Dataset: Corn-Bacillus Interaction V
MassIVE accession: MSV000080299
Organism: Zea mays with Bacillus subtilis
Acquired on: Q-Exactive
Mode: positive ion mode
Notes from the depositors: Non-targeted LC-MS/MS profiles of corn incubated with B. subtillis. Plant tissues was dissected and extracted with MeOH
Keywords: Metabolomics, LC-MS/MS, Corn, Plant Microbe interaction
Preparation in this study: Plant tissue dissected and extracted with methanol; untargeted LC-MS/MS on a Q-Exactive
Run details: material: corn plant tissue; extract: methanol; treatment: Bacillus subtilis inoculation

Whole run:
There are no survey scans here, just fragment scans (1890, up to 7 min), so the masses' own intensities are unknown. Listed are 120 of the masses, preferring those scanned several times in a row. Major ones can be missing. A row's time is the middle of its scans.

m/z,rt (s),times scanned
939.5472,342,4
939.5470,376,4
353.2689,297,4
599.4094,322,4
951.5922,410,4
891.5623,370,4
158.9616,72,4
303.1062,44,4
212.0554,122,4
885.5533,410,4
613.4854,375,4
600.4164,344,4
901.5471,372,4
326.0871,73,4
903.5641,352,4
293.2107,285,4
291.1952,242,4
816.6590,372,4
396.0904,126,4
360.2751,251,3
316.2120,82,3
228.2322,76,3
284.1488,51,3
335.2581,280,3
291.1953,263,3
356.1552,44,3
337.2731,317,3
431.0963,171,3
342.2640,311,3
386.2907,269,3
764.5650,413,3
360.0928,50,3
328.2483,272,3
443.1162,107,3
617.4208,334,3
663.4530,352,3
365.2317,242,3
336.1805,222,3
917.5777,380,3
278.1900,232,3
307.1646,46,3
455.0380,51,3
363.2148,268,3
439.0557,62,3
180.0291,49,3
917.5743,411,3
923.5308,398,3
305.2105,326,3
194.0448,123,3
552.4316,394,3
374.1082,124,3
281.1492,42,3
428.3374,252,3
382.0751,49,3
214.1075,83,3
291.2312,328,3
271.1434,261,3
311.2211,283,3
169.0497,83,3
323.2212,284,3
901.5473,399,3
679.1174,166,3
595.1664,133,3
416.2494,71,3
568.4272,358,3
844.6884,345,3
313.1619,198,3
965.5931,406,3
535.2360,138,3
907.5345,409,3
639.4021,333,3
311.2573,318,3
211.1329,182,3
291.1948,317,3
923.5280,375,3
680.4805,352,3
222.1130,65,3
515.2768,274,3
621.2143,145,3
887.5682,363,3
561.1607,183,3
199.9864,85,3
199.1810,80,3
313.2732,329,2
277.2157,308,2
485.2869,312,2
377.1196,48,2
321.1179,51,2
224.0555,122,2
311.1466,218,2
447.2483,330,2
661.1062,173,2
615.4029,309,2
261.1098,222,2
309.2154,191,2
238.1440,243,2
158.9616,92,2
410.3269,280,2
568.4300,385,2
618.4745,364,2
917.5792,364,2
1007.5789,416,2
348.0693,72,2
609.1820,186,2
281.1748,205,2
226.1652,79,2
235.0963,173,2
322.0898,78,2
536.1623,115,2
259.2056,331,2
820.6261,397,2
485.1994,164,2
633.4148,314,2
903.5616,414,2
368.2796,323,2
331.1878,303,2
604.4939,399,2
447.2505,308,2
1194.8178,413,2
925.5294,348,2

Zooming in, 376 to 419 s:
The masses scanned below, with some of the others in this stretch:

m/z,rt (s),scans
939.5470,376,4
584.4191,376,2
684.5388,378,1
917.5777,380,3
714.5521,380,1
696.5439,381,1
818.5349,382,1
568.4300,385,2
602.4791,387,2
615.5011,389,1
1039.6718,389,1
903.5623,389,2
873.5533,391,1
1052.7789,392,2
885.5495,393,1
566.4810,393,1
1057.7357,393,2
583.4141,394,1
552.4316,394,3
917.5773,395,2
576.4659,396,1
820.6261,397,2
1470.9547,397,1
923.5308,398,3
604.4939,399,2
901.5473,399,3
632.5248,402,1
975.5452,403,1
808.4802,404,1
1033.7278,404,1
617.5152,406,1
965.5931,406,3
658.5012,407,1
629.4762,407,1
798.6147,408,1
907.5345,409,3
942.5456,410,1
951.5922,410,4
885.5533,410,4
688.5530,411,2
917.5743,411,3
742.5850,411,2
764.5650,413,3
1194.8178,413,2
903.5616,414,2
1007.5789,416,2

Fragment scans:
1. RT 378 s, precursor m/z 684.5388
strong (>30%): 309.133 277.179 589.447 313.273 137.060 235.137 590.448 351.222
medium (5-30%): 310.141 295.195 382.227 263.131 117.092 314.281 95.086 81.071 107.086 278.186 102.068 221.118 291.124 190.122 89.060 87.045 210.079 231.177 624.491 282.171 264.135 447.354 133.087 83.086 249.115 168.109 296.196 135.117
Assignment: Fragments with one fitting formula: 135.117 C10H15+, 133.087 C6H13O3+, 117.092 C6H13O2+, 107.086 C8H11+, 95.086 C7H11+, 89.060 C4H9O2+, 87.045 C4H7O2+, 83.086 C6H11+, 81.071 C6H9+. No formula scored well. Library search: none.

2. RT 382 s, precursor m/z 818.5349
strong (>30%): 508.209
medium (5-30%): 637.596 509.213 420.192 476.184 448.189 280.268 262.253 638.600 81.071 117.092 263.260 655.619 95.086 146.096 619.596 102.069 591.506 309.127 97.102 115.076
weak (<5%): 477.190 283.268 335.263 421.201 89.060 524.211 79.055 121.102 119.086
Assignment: Fragments with one fitting formula: 115.076 C6H11O2+, 97.102 C7H13+, 95.086 C7H11+, 81.071 C6H9+. No formula scored well. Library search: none.

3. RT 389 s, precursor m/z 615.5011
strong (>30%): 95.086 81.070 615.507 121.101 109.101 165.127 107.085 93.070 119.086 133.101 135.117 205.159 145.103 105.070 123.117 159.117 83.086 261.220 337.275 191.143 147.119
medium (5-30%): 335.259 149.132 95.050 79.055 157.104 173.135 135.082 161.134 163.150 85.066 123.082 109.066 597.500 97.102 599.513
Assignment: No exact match. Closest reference: DG 36:6 ([M+H]+ 613.4827), shifted by +2.0157 (+H2). 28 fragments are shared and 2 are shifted. Ion C39H67O5+, neutral C39H66O5. The scaffold is a hypothesis.
Peak assignments:
337.275 C21H37O3+
335.259 C21H35O3+
261.220 C18H29O+
159.117 C12H15+
149.132 C11H17+
135.117 C10H15+
133.101 C10H13+
123.117 C9H15+
121.101 C9H13+
119.086 C9H11+
109.101 C8H13+
107.085 C8H11+
105.070 C8H9+
97.102 C7H13+
95.086 C7H11+
93.070 C7H9+
83.086 C6H11+
81.070 C6H9+
79.055 C6H7+

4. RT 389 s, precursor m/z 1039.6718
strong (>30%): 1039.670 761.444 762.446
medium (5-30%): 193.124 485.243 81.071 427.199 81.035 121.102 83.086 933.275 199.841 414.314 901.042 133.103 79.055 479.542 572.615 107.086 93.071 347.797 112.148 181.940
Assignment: Fragments with one fitting formula: 107.086 C8H11+, 93.071 C7H9+, 83.086 C6H11+, 81.071 C6H9+, 81.035 C5H5O+, 79.055 C6H7+. No formula scored well. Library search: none.

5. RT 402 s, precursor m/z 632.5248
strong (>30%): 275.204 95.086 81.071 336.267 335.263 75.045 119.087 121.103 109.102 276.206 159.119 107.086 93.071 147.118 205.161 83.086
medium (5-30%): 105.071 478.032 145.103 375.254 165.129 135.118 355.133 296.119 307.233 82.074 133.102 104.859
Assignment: Composition C39H70NO5+; not identified further.

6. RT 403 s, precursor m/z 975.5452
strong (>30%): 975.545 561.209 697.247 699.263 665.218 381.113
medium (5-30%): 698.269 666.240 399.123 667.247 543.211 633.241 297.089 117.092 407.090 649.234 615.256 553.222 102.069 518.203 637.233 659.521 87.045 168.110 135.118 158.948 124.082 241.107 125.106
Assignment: Fragments with one fitting formula: 117.092 C6H13O2+, 87.045 C4H7O2+. No formula scored well. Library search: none.

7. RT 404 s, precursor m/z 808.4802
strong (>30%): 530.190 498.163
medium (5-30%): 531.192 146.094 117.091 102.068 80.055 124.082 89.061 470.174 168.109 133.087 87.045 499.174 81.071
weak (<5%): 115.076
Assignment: Fragments with one fitting formula: 89.061 C4H9O2+, 87.045 C4H7O2+, 81.071 C6H9+. No formula scored well. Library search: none.

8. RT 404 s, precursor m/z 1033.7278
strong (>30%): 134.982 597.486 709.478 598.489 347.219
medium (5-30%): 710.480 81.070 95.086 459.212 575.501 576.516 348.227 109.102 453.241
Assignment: Fragments with one fitting formula: 109.102 C8H13+, 95.086 C7H11+, 81.070 C6H9+. No formula scored well. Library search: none.

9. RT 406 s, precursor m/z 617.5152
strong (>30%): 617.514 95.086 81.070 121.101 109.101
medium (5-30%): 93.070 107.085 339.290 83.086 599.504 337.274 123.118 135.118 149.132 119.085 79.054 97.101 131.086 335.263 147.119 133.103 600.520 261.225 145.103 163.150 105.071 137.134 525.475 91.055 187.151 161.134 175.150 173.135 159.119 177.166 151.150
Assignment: Ion formula probably C39H69O5+.
Peak assignments:
617.514 C39H69O5+ precursor
599.504 C39H67O4+
339.290 C21H39O3+
337.274 C21H37O3+
149.132 C11H17+
131.086 C10H11+
121.101 C9H13+
119.085 C9H11+
109.101 C8H13+
107.085 C8H11+
97.101 C7H13+
95.086 C7H11+
93.070 C7H9+
91.055 C7H7+
83.086 C6H11+
81.070 C6H9+
79.054 C6H7+

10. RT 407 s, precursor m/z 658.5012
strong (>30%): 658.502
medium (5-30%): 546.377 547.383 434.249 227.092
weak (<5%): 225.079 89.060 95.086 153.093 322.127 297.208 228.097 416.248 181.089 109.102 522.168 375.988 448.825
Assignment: Fragments with one fitting formula: 95.086 C7H11+, 89.060 C4H9O2+. No formula scored well. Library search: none.

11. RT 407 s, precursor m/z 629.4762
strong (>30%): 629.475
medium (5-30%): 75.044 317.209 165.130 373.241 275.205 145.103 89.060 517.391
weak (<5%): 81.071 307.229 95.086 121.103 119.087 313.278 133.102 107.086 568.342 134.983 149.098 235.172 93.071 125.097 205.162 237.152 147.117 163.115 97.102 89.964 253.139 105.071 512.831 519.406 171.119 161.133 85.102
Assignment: Ion formula probably C37H66NaO6+.
Peak assignments:
629.475 C37H66NaO6+ precursor
519.406 C32H55O5+
517.391 C32H53O5+
307.229 C19H31O3+
161.133 C12H17+
147.117 C11H15+
125.097 C8H13O+
107.086 C8H11+
105.071 C8H9+
97.102 C7H13+
95.086 C7H11+
93.071 C7H9+
85.102 C6H13+
81.071 C6H9+
75.044 C3H7O2+

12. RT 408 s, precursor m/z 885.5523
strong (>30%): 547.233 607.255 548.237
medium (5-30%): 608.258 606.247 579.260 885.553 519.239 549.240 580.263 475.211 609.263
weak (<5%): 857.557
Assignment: Likely formula C55H72N4O6 ([M+H]+, ion C55H73N4O6+). Likely class: Tetrapyrroles and derivatives.
Peak assignments:
885.553 C55H73N4O6+ precursor
857.557 C54H73N4O5+
607.255 C35H35N4O6+
606.247 C35H34N4O6+•
579.260 C34H35N4O5+
547.233 C33H31N4O4+
519.239 C32H31N4O3+

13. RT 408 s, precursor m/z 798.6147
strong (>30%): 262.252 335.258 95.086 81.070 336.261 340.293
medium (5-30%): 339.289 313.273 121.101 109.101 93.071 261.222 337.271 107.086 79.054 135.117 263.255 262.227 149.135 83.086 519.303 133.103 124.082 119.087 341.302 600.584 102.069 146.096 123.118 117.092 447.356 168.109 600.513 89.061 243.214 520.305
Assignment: Fragments with one fitting formula: 135.117 C10H15+, 121.101 C9H13+, 109.101 C8H13+, 107.086 C8H11+, 95.086 C7H11+, 93.071 C7H9+, 89.061 C4H9O2+, 83.086 C6H11+, 81.070 C6H9+, 79.054 C6H7+. No formula scored well. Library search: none.

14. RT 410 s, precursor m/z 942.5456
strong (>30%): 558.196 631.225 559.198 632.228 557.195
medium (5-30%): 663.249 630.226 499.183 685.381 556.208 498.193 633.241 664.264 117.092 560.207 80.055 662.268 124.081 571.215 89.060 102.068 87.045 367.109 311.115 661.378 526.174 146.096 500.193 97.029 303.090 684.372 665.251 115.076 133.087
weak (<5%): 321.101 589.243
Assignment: Fragments with one fitting formula: 146.096 C10H12N+, 133.087 C6H13O3+, 115.076 C6H11O2+, 97.029 C5H5O2+, 89.060 C4H9O2+, 87.045 C4H7O2+. No formula scored well. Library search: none.

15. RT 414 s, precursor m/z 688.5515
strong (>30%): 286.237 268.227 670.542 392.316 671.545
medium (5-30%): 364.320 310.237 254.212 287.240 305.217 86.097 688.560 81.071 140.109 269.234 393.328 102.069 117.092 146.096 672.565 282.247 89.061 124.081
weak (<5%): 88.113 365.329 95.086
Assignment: Best formula C42H73NO6 as [M+H]+; not identified further.
Peak assignments:
671.545 C42H73NO5+•
670.542 C42H72NO5+
392.316 C24H42NO3+
364.320 C23H42NO2+
310.237 C18H32NO3+
286.237 C16H32NO3+
268.227 C16H30NO2+
254.212 C15H28NO2+
146.096 C10H12N+
95.086 C7H11+
88.113 C5H14N+
86.097 C5H12N+
81.071 C6H9+

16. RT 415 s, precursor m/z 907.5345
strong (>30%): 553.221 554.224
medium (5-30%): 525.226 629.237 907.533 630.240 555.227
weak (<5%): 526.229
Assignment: Appears at about the same time as scan 12, and the two masses fit one molecule, C55H72N4O6, as [M+H]+ there and [M+Na]+ here. That would make the ion C55H72N4NaO6+.
Structure candidates for C55H72N4O6 [M+Na]+, most likely first:
Pheophytin-b, C=Cc1c(C)c2cc3nc(c4c5[nH]c(cc6nc(cc1[nH]2)C(C=O)=C6CC)c(C)c5C(=O)C4C(=O)OC)C(CCC(=O)OCC=C(C)CCCC(C)CCCC(C)CCCC(C)C)C3C, p=0.13
none of these, p=0.87

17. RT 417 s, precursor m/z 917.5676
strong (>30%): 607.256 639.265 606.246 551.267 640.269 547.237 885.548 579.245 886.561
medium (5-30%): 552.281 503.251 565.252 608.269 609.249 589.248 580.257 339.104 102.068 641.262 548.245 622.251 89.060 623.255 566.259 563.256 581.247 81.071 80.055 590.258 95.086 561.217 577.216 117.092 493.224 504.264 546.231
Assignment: Fragments with one fitting formula: 117.092 C6H13O2+, 95.086 C7H11+, 89.060 C4H9O2+, 81.071 C6H9+. No formula scored well. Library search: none.

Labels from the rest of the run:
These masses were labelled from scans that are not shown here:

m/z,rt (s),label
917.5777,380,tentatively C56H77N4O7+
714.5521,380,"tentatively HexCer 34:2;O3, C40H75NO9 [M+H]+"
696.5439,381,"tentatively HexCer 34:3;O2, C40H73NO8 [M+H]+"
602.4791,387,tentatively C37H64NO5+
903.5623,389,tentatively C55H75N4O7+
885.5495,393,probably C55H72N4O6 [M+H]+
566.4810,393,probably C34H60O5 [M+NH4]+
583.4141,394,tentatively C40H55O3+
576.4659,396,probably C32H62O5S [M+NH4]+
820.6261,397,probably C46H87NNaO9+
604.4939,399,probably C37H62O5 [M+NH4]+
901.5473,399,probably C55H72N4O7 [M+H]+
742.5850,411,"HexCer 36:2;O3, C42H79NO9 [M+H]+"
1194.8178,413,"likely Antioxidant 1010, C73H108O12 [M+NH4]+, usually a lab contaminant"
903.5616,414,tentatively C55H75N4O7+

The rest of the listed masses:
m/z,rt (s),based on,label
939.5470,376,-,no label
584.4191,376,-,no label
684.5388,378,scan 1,no label
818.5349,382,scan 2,no label
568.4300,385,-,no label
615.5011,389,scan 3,probably C39H66O5 [M+H]+
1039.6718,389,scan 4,no label
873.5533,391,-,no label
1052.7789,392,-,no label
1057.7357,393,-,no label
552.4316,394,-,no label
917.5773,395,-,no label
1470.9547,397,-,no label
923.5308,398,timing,probably [M+Na]+ of the molecule that gives 901.5473 (C55H72N4O7)
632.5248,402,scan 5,probably C39H70NO5+
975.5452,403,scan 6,no label
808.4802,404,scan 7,no label
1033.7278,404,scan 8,no label
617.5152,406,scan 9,tentatively C39H69O5+
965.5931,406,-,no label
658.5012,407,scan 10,no label
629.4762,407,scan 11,tentatively C37H66NaO6+
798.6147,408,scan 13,no label
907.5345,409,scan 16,tentatively C55H72N4NaO6+
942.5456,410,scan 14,no label
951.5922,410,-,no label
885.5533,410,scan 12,probably C55H72N4O6 [M+H]+
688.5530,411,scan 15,probably C42H73NO6 [M+H]+
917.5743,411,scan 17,no label
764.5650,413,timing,probably [M+Na]+ of the molecule that gives 742.5850 (HexCer 36:2;O3)
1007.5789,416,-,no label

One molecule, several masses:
- At 399 s, 2 masses probably come from one molecule, C55H72N4O7: 901.5473 [M+H]+ and 923.5308 [M+Na]+.
- At 411 s, 2 masses probably come from one molecule, HexCer 36:2;O3 (C42H79NO9): 742.5850 [M+H]+ and 764.5650 [M+Na]+.